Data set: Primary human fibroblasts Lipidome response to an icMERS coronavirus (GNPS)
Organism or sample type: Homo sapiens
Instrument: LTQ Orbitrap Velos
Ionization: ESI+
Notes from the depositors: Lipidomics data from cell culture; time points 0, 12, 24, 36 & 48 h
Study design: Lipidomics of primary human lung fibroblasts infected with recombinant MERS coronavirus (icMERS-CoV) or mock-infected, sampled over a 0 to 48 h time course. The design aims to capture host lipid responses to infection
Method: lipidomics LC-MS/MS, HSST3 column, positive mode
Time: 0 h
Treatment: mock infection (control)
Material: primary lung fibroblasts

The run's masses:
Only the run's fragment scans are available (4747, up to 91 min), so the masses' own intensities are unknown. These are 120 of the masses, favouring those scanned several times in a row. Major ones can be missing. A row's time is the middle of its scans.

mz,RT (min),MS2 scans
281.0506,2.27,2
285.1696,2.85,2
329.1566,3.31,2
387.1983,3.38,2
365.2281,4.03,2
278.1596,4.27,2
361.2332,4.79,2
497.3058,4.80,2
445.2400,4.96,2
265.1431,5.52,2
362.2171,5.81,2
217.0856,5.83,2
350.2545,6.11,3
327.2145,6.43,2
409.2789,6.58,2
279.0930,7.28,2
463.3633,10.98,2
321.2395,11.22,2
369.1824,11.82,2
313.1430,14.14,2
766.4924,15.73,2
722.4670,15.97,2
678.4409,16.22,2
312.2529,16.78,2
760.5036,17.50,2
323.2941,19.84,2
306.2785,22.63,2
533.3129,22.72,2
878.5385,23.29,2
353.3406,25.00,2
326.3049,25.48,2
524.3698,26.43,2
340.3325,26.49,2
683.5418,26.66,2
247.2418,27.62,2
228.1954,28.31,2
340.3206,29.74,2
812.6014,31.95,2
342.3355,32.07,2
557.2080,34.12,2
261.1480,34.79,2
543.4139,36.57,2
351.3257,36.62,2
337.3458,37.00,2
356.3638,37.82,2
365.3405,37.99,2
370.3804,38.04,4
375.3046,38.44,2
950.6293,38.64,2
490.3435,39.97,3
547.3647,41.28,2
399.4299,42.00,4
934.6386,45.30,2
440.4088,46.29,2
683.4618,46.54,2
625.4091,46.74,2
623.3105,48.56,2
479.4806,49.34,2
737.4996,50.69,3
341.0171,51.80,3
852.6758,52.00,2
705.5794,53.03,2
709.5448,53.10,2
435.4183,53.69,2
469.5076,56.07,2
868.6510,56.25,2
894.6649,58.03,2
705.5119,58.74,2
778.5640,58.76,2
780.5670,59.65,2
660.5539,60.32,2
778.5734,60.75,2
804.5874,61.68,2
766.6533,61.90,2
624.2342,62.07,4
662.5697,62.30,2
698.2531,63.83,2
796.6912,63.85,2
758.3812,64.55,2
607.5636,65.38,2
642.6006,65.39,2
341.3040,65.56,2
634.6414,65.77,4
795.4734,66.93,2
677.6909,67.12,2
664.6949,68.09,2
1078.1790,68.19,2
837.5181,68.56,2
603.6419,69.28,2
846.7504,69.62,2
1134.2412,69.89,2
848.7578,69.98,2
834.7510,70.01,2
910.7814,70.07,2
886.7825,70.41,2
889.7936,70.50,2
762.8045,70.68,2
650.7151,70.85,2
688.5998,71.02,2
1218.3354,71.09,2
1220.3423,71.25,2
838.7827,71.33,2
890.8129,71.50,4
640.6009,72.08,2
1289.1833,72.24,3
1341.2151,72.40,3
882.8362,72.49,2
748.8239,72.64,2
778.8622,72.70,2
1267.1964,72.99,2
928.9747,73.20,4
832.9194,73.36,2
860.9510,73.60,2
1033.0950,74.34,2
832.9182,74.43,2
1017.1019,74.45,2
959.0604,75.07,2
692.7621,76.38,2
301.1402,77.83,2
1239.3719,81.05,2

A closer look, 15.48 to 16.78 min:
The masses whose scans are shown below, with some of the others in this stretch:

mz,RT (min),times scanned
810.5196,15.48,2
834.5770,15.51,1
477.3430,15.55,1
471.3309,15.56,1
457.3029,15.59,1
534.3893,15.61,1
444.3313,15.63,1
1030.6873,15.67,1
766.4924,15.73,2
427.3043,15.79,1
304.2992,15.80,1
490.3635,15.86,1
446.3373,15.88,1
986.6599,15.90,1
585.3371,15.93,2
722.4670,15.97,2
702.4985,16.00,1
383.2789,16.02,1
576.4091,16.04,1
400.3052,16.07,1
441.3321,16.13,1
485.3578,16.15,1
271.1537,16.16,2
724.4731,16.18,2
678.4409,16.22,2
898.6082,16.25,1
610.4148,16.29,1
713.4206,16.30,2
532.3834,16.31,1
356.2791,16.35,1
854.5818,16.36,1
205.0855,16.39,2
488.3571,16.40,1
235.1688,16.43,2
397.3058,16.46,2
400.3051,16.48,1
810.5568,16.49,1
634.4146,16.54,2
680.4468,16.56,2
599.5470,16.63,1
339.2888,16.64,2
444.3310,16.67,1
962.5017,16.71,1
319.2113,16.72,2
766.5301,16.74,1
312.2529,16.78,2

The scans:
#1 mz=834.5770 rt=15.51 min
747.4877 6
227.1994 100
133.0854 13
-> Likely formula C40H80O16 ([M+NH4]+, ion C40H84NO16+).
Possible structures for C40H80O16 [M+NH4]+ (probability):
  CCCCCCCCCCCC(=O)OCCOCCOCCOCCOCCOCCOCCOCCOCCOCCOCCOCCOCCOCCO: 0.51
  not listed: 0.49
Assigned peaks:
  227.1994 C14H27O2+
  133.0854 C6H13O3+

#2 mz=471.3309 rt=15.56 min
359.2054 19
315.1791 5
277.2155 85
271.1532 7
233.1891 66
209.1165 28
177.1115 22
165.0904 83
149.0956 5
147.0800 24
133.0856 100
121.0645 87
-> Tentatively CC(C)(C)CC(C)(C)c1ccc(OCCOCCOCCOCCOCCOCCO)cc1 or a related isomer (C26H46O7, [M+H]+). Likely class: Benzene and substituted derivatives.
Possible structures for C26H46O7 [M+H]+ (probability):
  CC(C)(C)CC(C)(C)c1ccc(OCCOCCOCCOCCOCCOCCO)cc1: 0.39
  not listed: 0.61
Assigned peaks:
  359.2054 C18H31O7+
  315.1791 C16H27O6+
  277.2155 C18H29O2+
  271.1532 C14H23O5+
  233.1891 C16H25O+
  209.1165 C12H17O3+
  165.0904 C10H13O2+
  149.0956 C10H13O+
  147.0800 C10H11O+
  121.0645 C8H9O+

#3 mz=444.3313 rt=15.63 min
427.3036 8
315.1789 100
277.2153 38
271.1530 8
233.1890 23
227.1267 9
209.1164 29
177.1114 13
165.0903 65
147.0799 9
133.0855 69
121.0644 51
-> Tentatively CC(C)(C)CC(C)(C)c1ccc(OCCOCCOCCOCCOCCO)cc1 (C24H42O6, [M+NH4]+). Likely class: Benzene and substituted derivatives.
Possible structures for C24H42O6 [M+NH4]+ (probability):
  CC(C)(C)CC(C)(C)c1ccc(OCCOCCOCCOCCOCCO)cc1: 0.58
  CCCCCC(C)(C)c1ccc(OCCOCCOCCOCCOCCO)cc1: 0.04
  not listed: 0.38
Assigned peaks:
  427.3036 C24H43O6+ (loss of NH3)
  315.1789 C16H27O6+
  271.1530 C14H23O5+
  233.1890 C16H25O+
  227.1267 C12H19O4+
  209.1164 C12H17O3+
  165.0903 C10H13O2+
  147.0799 C10H11O+
  121.0644 C8H9O+

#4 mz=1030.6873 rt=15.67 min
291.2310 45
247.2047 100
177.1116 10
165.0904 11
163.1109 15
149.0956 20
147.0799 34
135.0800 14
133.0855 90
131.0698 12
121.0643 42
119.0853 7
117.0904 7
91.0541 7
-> Tentative composition C51H100NO19+.
Possible structures for C51H96O19 [M+NH4]+ (probability):
  CCCCCCCCCc1ccc(OCCOCCOCCOCCOCCOCCOCCOCCOCCOCCOCCOCCOCCOCCOCCOCCOCCOCCO)cc1: 0.39
  not listed: 0.61
Assigned peaks:
  291.2310 C19H31O2+
  247.2047 C17H27O+
  177.1116 C8H17O4+
  165.0904 C10H13O2+
  163.1109 C11H15O+
  149.0956 C10H13O+
  147.0799 C10H11O+
  135.0800 C9H11O+
  133.0855 C6H13O3+
  131.0698 C6H11O3+
  121.0643 C8H9O+
  119.0853 C9H11+
  117.0904 C6H13O2+
  91.0541 C7H7+

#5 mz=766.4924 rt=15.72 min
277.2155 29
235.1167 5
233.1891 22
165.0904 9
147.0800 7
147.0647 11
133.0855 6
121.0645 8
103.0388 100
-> Tentatively CCCCCCCCc1ccc(OCCOCCOCCOCCOCCOCCOCCOCCOCCOCCOCCOCC(=O)O)cc1 or a related isomer (C38H68O14, [M+NH4]+).
Possible structures for C38H68O14 [M+NH4]+ (probability):
  CCCCCCCCc1ccc(OCCOCCOCCOCCOCCOCCOCCOCCOCCOCCOCCOCC(=O)O)cc1: 0.20
  CC(C)(C)CC(C)(C)c1ccc(OCCOCCOCCOCCOCCOCCOCCOCCOCCOCCOCCOCC(=O)O)cc1 (in silico): 0.13
  not listed: 0.67
Assigned peaks:
  277.2155 C18H29O2+
  235.1167 C10H19O6+
  233.1891 C16H25O+
  165.0904 C10H13O2+
  147.0800 C10H11O+
  147.0647 C6H11O4+
  133.0855 C6H13O3+
  121.0645 C8H9O+
  103.0388 C4H7O3+

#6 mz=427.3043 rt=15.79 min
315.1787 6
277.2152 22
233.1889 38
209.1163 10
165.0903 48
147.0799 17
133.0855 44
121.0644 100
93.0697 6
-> Tentatively CC(C)(C)CC(C)(C)c1ccc(OCCOCCOCCOCCOCCO)cc1 or a related isomer (C24H42O6, [M+H]+).
Possible structures for C24H42O6 [M+H]+ (probability):
  CC(C)(C)CC(C)(C)c1ccc(OCCOCCOCCOCCOCCO)cc1: 0.40
  CCCCCC(C)(C)c1ccc(OCCOCCOCCOCCOCCO)cc1: 0.04
  not listed: 0.56
Assigned peaks:
  315.1787 C16H27O6+
  277.2152 C18H29O2+
  233.1889 C16H25O+
  209.1163 C12H17O3+
  165.0903 C10H13O2+
  147.0799 C10H11O+
  121.0644 C8H9O+
  93.0697 C7H9+

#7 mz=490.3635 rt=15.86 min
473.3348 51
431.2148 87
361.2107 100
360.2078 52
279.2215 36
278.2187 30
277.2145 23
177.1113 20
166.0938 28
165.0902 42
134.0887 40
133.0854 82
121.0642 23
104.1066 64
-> Precursor loses NH3 to 473.3348. By mass alone: 104.1066 C5H14NO+. Possible markers: 104.1066 (choline).

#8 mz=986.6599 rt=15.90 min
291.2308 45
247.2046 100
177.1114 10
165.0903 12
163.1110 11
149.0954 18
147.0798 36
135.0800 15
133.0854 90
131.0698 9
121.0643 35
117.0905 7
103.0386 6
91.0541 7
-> Tentatively CCCCCCCCCc1ccc(OCCOCCOCCOCCOCCOCCOCCOCCOCCOCCOCCOCCOCCOCCOCCOCCOCCO)cc1 or a related isomer (C49H92O18, [M+NH4]+).
Possible structures for C49H92O18 [M+NH4]+ (probability):
  CCCCCCCCCc1ccc(OCCOCCOCCOCCOCCOCCOCCOCCOCCOCCOCCOCCOCCOCCOCCOCCOCCO)cc1: 0.36
  not listed: 0.64
Assigned peaks:
  291.2308 C19H31O2+
  247.2046 C17H27O+
  177.1114 C8H17O4+
  165.0903 C10H13O2+
  163.1110 C11H15O+
  149.0954 C10H13O+
  147.0798 C10H11O+
  135.0800 C9H11O+
  133.0854 C6H13O3+
  131.0698 C6H11O3+
  121.0643 C8H9O+
  117.0905 C6H13O2+
  103.0386 C4H7O3+
  91.0541 C7H7+

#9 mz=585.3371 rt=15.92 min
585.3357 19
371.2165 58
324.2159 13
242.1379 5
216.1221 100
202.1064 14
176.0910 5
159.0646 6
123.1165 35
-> Ranked ion formulas (unconfirmed): C29H49N2O10+, score 0.08. By mass alone: 123.1165 C9H15+.

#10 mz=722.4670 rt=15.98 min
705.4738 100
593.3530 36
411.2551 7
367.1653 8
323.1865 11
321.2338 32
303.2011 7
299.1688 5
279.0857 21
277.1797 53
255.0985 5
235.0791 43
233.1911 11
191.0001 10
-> Likely formula C36H64O13 ([M+NH4]+, ion C36H68NO13+). A better scan would help confirm this.
Possible structures for C36H64O13 [M+NH4]+ (probability):
  CC(C)(C)CC(C)(C)c1ccc(OCCOCCOCCOCCOCCOCCOCCOCCOCCOCCOCC(=O)O)cc1: 0.43
  CCCCCCCCc1ccc(OCCOCCOCCOCCOCCOCCOCCOCCOCCOCCOCC(=O)O)cc1: 0.11
  not listed: 0.46
Assigned peaks:
  593.3530 C29H53O12+
  411.2551 C19H39O9+
  299.1688 C12H27O8+
  279.0857 C14H15O6+
  277.1797 C17H25O3+
  235.0791 C9H15O7+
  233.1911 C16H25O+

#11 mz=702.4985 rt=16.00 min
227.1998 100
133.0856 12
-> Tentatively CCCCCCCCCCCC(=O)OCCOCCOCCOCCOCCOCCOCCOCCOCCOCCOCCO or a related isomer (C34H68O13, [M+NH4]+).
Possible structures for C34H68O13 [M+NH4]+ (probability):
  CCCCCCCCCCCC(=O)OCCOCCOCCOCCOCCOCCOCCOCCOCCOCCOCCO: 0.44
  not listed: 0.56
Assigned peaks:
  227.1998 C14H27O2+
  133.0856 C6H13O3+

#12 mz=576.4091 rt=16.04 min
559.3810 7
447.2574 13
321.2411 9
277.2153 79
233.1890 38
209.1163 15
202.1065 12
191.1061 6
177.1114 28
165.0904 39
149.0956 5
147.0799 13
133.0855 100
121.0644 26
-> Tentatively Anapoe-X-114, CC(C)(C)CC(C)(C)c1ccc(OCCOCCOCCOCCOCCOCCOCCOCCO)cc1 or a related isomer (C30H54O9, [M+NH4]+).
Possible structures for C30H54O9 [M+NH4]+ (probability):
  Anapoe-X-114, CC(C)(C)CC(C)(C)c1ccc(OCCOCCOCCOCCOCCOCCOCCOCCO)cc1: 0.36
  not listed: 0.64
Assigned peaks:
  559.3810 C30H55O9+ (loss of NH3)
  447.2574 C22H39O9+
  277.2153 C18H29O2+
  233.1890 C16H25O+
  209.1163 C12H17O3+
  202.1065 C9H16NO4+
  191.1061 C12H15O2+
  177.1114 C8H17O4+
  165.0904 C10H13O2+
  149.0956 C10H13O+
  147.0799 C10H11O+
  133.0855 C6H13O3+
  121.0644 C8H9O+

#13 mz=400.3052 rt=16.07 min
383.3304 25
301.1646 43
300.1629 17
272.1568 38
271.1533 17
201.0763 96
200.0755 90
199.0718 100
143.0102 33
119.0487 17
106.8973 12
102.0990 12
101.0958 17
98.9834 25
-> Tentative composition C22H42NO5+. A better scan would help confirm this. Much of the strong signal is not assigned to this ion.

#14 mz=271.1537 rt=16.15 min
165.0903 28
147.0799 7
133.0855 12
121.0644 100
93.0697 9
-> Tentatively 2-[2-[2-(2-phenoxyethoxy)ethoxy]ethoxy]ethanol, OCCOCCOCCOCCOc1ccccc1 or a related isomer (C14H22O5, [M+H]+). Likely class: Phenol ethers.
Possible structures for C14H22O5 [M+H]+ (probability):
  2-[2-[2-(2-phenoxyethoxy)ethoxy]ethoxy]ethanol, OCCOCCOCCOCCOc1ccccc1: 0.43
  not listed: 0.57
Assigned peaks:
  165.0903 C10H13O2+
  147.0799 C10H11O+
  133.0855 C6H13O3+
  121.0644 C8H9O+
  93.0697 C7H9+

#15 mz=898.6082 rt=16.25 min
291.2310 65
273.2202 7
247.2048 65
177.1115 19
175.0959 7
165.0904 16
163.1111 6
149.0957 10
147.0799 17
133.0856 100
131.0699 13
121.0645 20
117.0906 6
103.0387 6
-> Tentatively CCCCCCCCCc1ccc(OCCOCCOCCOCCOCCOCCOCCOCCOCCOCCOCCOCCOCCOCCOCCO)cc1 or a related isomer (C45H84O16, [M+NH4]+).
Possible structures for C45H84O16 [M+NH4]+ (probability):
  CCCCCCCCCc1ccc(OCCOCCOCCOCCOCCOCCOCCOCCOCCOCCOCCOCCOCCOCCOCCO)cc1: 0.13
  CCCCCC(C)(CC)c1ccc(OCCOCCOCCOCCOCCOCCOCCOCCOCCOCCOCCOCCOCCOCCOCCO)cc1: 0.04
  not listed: 0.83
Assigned peaks:
  291.2310 C19H31O2+
  273.2202 C19H29O+
  247.2048 C17H27O+
  177.1115 C8H17O4+
  175.0959 C8H15O4+
  165.0904 C10H13O2+
  163.1111 C11H15O+
  149.0957 C10H13O+
  147.0799 C10H11O+
  133.0856 C6H13O3+
  131.0699 C6H11O3+
  121.0645 C8H9O+
  117.0906 C6H13O2+
  103.0387 C4H7O3+

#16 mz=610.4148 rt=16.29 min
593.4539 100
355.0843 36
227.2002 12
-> Likely siloxane background ion. A better scan would help confirm this.

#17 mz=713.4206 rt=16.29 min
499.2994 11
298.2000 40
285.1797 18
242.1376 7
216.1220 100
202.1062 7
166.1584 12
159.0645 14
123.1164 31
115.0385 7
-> Tentative composition C36H61N2O12+.
Assigned peaks:
  499.2994 C25H43N2O8+
  298.2000 C16H28NO4+
  285.1797 C14H25N2O4+
  242.1376 C12H20NO4+
  216.1220 C10H18NO4+
  202.1062 C9H16NO4+
  166.1584 C11H20N+
  159.0645 C7H11O4+
  123.1164 C9H15+
  115.0385 C5H7O3+

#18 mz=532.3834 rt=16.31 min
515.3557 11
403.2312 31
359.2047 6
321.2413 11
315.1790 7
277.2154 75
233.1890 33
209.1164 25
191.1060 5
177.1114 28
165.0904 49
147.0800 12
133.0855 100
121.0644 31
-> Tentatively CC(C)(C)CC(C)(C)c1ccc(OCCOCCOCCOCCOCCOCCOCCO)cc1 or a related isomer (C28H50O8, [M+NH4]+).
Possible structures for C28H50O8 [M+NH4]+ (probability):
  CC(C)(C)CC(C)(C)c1ccc(OCCOCCOCCOCCOCCOCCOCCO)cc1: 0.43
  not listed: 0.57
Assigned peaks:
  515.3557 C28H51O8+ (loss of NH3)
  403.2312 C20H35O8+
  359.2047 C18H31O7+
  315.1790 C16H27O6+
  277.2154 C18H29O2+
  233.1890 C16H25O+
  209.1164 C12H17O3+
  191.1060 C12H15O2+
  165.0904 C10H13O2+
  147.0800 C10H11O+
  121.0644 C8H9O+

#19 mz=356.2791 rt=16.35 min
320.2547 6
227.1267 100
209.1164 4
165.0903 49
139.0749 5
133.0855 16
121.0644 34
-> Tentatively CC(C)(C)CC(C)(C)c1ccc(OCCOCCOCCO)cc1 or a related isomer (C20H34O4, [M+NH4]+).
Possible structures for C20H34O4 [M+NH4]+ (probability):
  CC(C)(C)CC(C)(C)c1ccc(OCCOCCOCCO)cc1: 0.38
  CCCCCC(C)(C)c1ccc(OCCOCCOCCO)cc1: 0.06
  not listed: 0.56
Assigned peaks:
  227.1267 C12H19O4+
  165.0903 C10H13O2+
  139.0749 C8H11O2+
  121.0644 C8H9O+

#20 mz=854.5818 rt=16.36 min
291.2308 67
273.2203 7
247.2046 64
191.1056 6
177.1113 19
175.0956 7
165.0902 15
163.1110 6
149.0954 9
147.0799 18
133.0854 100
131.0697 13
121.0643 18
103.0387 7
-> Tentatively CCCCCCCCCc1ccc(OCCOCCOCCOCCOCCOCCOCCOCCOCCOCCOCCOCCOCCOCCO)cc1 or a related isomer (C43H80O15, [M+NH4]+). Likely class: Phenol ethers.
Possible structures for C43H80O15 [M+NH4]+ (probability):
  CCCCCCCCCc1ccc(OCCOCCOCCOCCOCCOCCOCCOCCOCCOCCOCCOCCOCCOCCO)cc1: 0.12
  CCC(C)CCC(CC)c1ccc(OCCOCCOCCOCCOCCOCCOCCOCCOCCOCCOCCOCCOCCOCCO)cc1: 0.04
  CCCCCCC(C)(C)c1ccc(OCCOCCOCCOCCOCCOCCOCCOCCOCCOCCOCCOCCOCCOCCO)cc1: 0.03
  not listed: 0.81
Assigned peaks:
  291.2308 C19H31O2+
  273.2203 C19H29O+
  247.2046 C17H27O+
  191.1056 C12H15O2+
  177.1113 C8H17O4+
  175.0956 C8H15O4+
  165.0902 C10H13O2+
  163.1110 C11H15O+
  149.0954 C10H13O+
  147.0799 C10H11O+
  133.0854 C6H13O3+
  131.0697 C6H11O3+
  121.0643 C8H9O+
  103.0387 C4H7O3+

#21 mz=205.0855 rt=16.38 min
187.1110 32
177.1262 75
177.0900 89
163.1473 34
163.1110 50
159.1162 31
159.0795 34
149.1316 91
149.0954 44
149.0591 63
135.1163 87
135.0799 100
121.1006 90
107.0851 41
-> Likely formula C12H12O3 ([M+H]+, ion C12H13O3+).
Assigned peaks:
  177.0900 C11H13O2+ (loss of CO)
  159.0795 C11H11O+ (loss of CH2O2)
  149.0954 C10H13O+ (loss of C2O2)
  149.0591 C9H9O2+ (loss of C3H4O)
  135.0799 C9H11O+ (loss of C3H2O2)
  121.1006 C9H13+ (loss of C3O3)
  107.0851 C8H11+ (loss of C4H2O3)

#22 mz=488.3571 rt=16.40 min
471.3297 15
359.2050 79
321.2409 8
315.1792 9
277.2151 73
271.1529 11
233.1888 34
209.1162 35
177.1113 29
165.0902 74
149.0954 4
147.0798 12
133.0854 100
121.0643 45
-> Tentatively CC(C)(C)CC(C)(C)c1ccc(OCCOCCOCCOCCOCCOCCO)cc1 or a related isomer (C26H46O7, [M+NH4]+).
Possible structures for C26H46O7 [M+NH4]+ (probability):
  CC(C)(C)CC(C)(C)c1ccc(OCCOCCOCCOCCOCCOCCO)cc1: 0.42
  not listed: 0.58
Assigned peaks:
  471.3297 C26H47O7+ (loss of NH3)
  359.2050 C18H31O7+
  315.1792 C16H27O6+
  271.1529 C14H23O5+
  233.1888 C16H25O+
  209.1162 C12H17O3+
  165.0902 C10H13O2+
  149.0954 C10H13O+
  147.0798 C10H11O+
  121.0643 C8H9O+

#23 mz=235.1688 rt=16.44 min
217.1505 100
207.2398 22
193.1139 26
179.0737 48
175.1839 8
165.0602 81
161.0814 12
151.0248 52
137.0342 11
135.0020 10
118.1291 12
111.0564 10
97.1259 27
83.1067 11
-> The ion is C15H23O2+. A better scan would help confirm this. Much of the strong signal is not assigned to this ion.

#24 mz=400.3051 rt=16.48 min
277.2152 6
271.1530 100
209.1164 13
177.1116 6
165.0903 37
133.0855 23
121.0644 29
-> Tentatively Triton X-45(n=4), CC(C)(C)CC(C)(C)c1ccc(OCCOCCOCCOCCO)cc1 or a related isomer (C22H38O5, [M+NH4]+).
Possible structures for C22H38O5 [M+NH4]+ (probability):
  Triton X-45(n=4), CC(C)(C)CC(C)(C)c1ccc(OCCOCCOCCOCCO)cc1: 0.43
  CCCCCC(C)(C)c1ccc(OCCOCCOCCOCCO)cc1: 0.04
  not listed: 0.53
Assigned peaks:
  271.1530 C14H23O5+
  209.1164 C12H17O3+
  165.0903 C10H13O2+
  121.0644 C8H9O+

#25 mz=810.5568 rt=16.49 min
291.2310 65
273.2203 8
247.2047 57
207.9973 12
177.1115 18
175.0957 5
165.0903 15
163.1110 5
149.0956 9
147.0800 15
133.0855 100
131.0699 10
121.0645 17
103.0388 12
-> Tentatively CCCCCCCCCc1ccc(OCCOCCOCCOCCOCCOCCOCCOCCOCCOCCOCCOCCOCCO)cc1 or a related isomer (C41H76O14, [M+NH4]+).
Possible structures for C41H76O14 [M+NH4]+ (probability):
  CCCCCCCCCc1ccc(OCCOCCOCCOCCOCCOCCOCCOCCOCCOCCOCCOCCOCCO)cc1: 0.22
  CCC(C)CCC(CC)c1ccc(OCCOCCOCCOCCOCCOCCOCCOCCOCCOCCOCCOCCOCCO)cc1: 0.06
  CCCCCCC(C)(C)c1ccc(OCCOCCOCCOCCOCCOCCOCCOCCOCCOCCOCCOCCOCCO)cc1: 0.05
  CCCCCC(C)(CC)c1ccc(OCCOCCOCCOCCOCCOCCOCCOCCOCCOCCOCCOCCOCCO)cc1: 0.04
  not listed: 0.63
Assigned peaks:
  291.2310 C19H31O2+
  273.2203 C19H29O+
  247.2047 C17H27O+
  177.1115 C8H17O4+
  175.0957 C8H15O4+
  165.0903 C10H13O2+
  163.1110 C11H15O+
  149.0956 C10H13O+
  147.0800 C10H11O+
  133.0855 C6H13O3+
  131.0699 C6H11O3+
  121.0645 C8H9O+
  103.0388 C4H7O3+

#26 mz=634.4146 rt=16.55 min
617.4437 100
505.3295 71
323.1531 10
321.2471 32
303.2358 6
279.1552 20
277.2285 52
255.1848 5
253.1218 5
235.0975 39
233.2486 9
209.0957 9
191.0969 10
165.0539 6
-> The ion is C32H60NO11+. A better scan would help confirm this. Much of the strong signal is not assigned to this ion.

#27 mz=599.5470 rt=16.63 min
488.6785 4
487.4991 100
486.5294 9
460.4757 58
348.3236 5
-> Likely formula C35H66N8 ([M+H]+, ion C35H67N8+). A better scan would help confirm this.
Possible structures for C35H66N8 [M+H]+ (probability):
  CC(C)(C)CC(C)(C)Nc1nc2nc(n1)N(C1CC(C)(C)NC(C)(C)C1)CCCCCCN2C1CC(C)(C)NC(C)(C)C1: 0.20
  Cc1nc(NC2CCCCC2)nc(N(CCCCCCN(C)C2CC(C)(C)NC(C)(C)C2)C2CC(C)(C)NC(C)(C)C2)n1: 0.05
  not listed: 0.75

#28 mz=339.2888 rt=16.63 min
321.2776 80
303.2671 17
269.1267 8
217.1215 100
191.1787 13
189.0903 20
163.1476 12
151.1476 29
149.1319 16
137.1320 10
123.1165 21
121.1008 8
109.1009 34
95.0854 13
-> The ion is C21H39O3+.
Assigned peaks:
  321.2776 C21H37O2+ (loss of H2O)
  303.2671 C21H35O+ (loss of 2 H2O)
  191.1787 C14H23+
  163.1476 C12H19+
  151.1476 C11H19+
  149.1319 C11H17+
  137.1320 C10H17+
  123.1165 C9H15+
  121.1008 C9H13+
  109.1009 C8H13+
  95.0854 C7H11+

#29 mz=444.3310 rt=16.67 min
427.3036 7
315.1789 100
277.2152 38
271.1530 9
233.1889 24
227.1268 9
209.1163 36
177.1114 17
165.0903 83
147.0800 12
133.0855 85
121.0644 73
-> Tentatively CC(C)(C)CC(C)(C)c1ccc(OCCOCCOCCOCCOCCO)cc1 or a related isomer (C24H42O6, [M+NH4]+). Likely class: Benzene and substituted derivatives.
Possible structures for C24H42O6 [M+NH4]+ (probability):
  CC(C)(C)CC(C)(C)c1ccc(OCCOCCOCCOCCOCCO)cc1: 0.41
  CCCCCC(C)(C)c1ccc(OCCOCCOCCOCCOCCO)cc1: 0.04
  not listed: 0.55
Assigned peaks:
  427.3036 C24H43O6+ (loss of NH3)
  315.1789 C16H27O6+
  271.1530 C14H23O5+
  233.1889 C16H25O+
  227.1268 C12H19O4+
  209.1163 C12H17O3+
  165.0903 C10H13O2+
  147.0800 C10H11O+
  121.0644 C8H9O+

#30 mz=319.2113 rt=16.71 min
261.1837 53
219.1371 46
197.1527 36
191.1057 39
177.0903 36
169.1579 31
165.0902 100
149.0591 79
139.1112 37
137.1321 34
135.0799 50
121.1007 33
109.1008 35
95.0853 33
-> Ranked ion formulas (unconfirmed): C17H27N4O2+, score 0.13. By mass alone: 137.1321 C10H17+, 109.1008 C8H13+, 95.0853 C7H11+.

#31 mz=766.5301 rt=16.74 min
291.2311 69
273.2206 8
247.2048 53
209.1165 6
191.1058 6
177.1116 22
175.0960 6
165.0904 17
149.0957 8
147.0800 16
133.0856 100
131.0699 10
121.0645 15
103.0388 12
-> Tentatively CCCCCCCCCc1ccc(OCCOCCOCCOCCOCCOCCOCCOCCOCCOCCOCCOCCO)cc1 or a related isomer (C39H72O13, [M+NH4]+). Likely class: Phenol ethers.
Possible structures for C39H72O13 [M+NH4]+ (probability):
  CCCCCCCCCc1ccc(OCCOCCOCCOCCOCCOCCOCCOCCOCCOCCOCCOCCO)cc1: 0.20
  CCC(C)CCC(CC)c1ccc(OCCOCCOCCOCCOCCOCCOCCOCCOCCOCCOCCOCCO)cc1: 0.04
  CCCCCCC(C)(C)c1ccc(OCCOCCOCCOCCOCCOCCOCCOCCOCCOCCOCCOCCO)cc1: 0.03
  not listed: 0.73
Assigned peaks:
  291.2311 C19H31O2+
  273.2206 C19H29O+
  247.2048 C17H27O+
  209.1165 C12H17O3+
  191.1058 C12H15O2+
  177.1116 C8H17O4+
  175.0960 C8H15O4+
  165.0904 C10H13O2+
  149.0957 C10H13O+
  147.0800 C10H11O+
  133.0856 C6H13O3+
  131.0699 C6H11O3+
  121.0645 C8H9O+
  103.0388 C4H7O3+

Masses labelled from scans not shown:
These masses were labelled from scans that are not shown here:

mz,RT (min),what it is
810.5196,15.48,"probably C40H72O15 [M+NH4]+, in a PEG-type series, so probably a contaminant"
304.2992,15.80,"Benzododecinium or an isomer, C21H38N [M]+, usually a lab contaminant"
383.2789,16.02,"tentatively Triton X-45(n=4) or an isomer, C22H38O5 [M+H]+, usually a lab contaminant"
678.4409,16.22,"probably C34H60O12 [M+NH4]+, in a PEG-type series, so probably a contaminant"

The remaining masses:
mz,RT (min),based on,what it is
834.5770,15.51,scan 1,probably C40H80O16 [M+NH4]+
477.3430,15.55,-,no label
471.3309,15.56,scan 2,"tentatively CC(C)(C)CC(C)(C)c1ccc(OCCOCCOCCOCCOCCOCCO)cc1 or an isomer, C26H46O7 [M+H]+, usually a lab contaminant"
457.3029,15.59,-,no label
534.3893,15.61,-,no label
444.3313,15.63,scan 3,"tentatively CC(C)(C)CC(C)(C)c1ccc(OCCOCCOCCOCCOCCO)cc1, C24H42O6 [M+NH4]+, usually a lab contaminant"
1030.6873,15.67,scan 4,tentatively C51H100NO19+
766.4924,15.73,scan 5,"tentatively CCCCCCCCc1ccc(OCCOCCOCCOCCOCCOCCOCCOCCOCCOCCOCCOCC(=O)O)cc1 or an isomer, C38H68O14 [M+NH4]+, usually a lab contaminant"
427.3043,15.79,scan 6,"tentatively CC(C)(C)CC(C)(C)c1ccc(OCCOCCOCCOCCOCCO)cc1 or an isomer, C24H42O6 [M+H]+, usually a lab contaminant"
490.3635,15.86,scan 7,no label
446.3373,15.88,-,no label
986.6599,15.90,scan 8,"tentatively CCCCCCCCCc1ccc(OCCOCCOCCOCCOCCOCCOCCOCCOCCOCCOCCOCCOCCOCCOCCOCCOCCO)cc1 or an isomer, C49H92O18 [M+NH4]+, usually a lab contaminant"
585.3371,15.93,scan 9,no label
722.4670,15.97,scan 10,"probably C36H64O13 [M+NH4]+, in a PEG-type series, so probably a contaminant"
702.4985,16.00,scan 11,"tentatively CCCCCCCCCCCC(=O)OCCOCCOCCOCCOCCOCCOCCOCCOCCOCCOCCO or an isomer, C34H68O13 [M+NH4]+, usually a lab contaminant"
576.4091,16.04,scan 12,"tentatively Anapoe-X-114 or an isomer, C30H54O9 [M+NH4]+, usually a lab contaminant"
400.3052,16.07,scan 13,tentatively C22H42NO5+ (the spectrum may be mixed)
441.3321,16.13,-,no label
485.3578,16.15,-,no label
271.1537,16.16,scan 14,"tentatively 2-[2-[2-(2-phenoxyethoxy)ethoxy]ethoxy]ethanol or an isomer, C14H22O5 [M+H]+, usually a lab contaminant"
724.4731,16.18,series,"probably a PEG-type polymer or detergent, one of a series 44.026 Da apart in neutral mass"
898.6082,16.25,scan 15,"tentatively CCCCCCCCCc1ccc(OCCOCCOCCOCCOCCOCCOCCOCCOCCOCCOCCOCCOCCOCCOCCO)cc1 or an isomer, C45H84O16 [M+NH4]+, usually a lab contaminant"
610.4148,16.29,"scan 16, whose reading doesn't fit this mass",no label
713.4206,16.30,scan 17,tentatively C36H61N2O12+
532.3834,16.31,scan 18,"tentatively CC(C)(C)CC(C)(C)c1ccc(OCCOCCOCCOCCOCCOCCOCCO)cc1 or an isomer, C28H50O8 [M+NH4]+, usually a lab contaminant"
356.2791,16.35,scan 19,"tentatively CC(C)(C)CC(C)(C)c1ccc(OCCOCCOCCO)cc1 or an isomer, C20H34O4 [M+NH4]+, usually a lab contaminant"
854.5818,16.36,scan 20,"tentatively CCCCCCCCCc1ccc(OCCOCCOCCOCCOCCOCCOCCOCCOCCOCCOCCOCCOCCOCCO)cc1 or an isomer, C43H80O15 [M+NH4]+, usually a lab contaminant"
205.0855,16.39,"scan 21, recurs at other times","probably C12H12O3 [M+H]+ (perhaps background, or a peak's tail)"
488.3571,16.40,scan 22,"tentatively CC(C)(C)CC(C)(C)c1ccc(OCCOCCOCCOCCOCCOCCO)cc1 or an isomer, C26H46O7 [M+NH4]+, usually a lab contaminant"
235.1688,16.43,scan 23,probably C15H23O2+ (the spectrum may be mixed)
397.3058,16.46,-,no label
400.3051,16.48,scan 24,"tentatively Triton X-45(n=4) or an isomer, C22H38O5 [M+NH4]+, usually a lab contaminant"
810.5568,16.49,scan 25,"tentatively CCCCCCCCCc1ccc(OCCOCCOCCOCCOCCOCCOCCOCCOCCOCCOCCOCCOCCO)cc1 or an isomer, C41H76O14 [M+NH4]+, usually a lab contaminant"
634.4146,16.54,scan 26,"probably C32H60NO11+ (the spectrum may be mixed), in a PEG-type series, so probably a contaminant"
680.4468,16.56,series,"probably a PEG-type polymer or detergent, one of a series 44.026 Da apart in neutral mass"
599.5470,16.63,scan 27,probably C35H66N8 [M+H]+
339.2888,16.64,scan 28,C21H39O3+
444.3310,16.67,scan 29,"tentatively CC(C)(C)CC(C)(C)c1ccc(OCCOCCOCCOCCOCCO)cc1 or an isomer, C24H42O6 [M+NH4]+, usually a lab contaminant"
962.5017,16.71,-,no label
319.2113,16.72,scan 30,no label
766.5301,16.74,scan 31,"tentatively CCCCCCCCCc1ccc(OCCOCCOCCOCCOCCOCCOCCOCCOCCOCCOCCOCCO)cc1 or an isomer, C39H72O13 [M+NH4]+, usually a lab contaminant"
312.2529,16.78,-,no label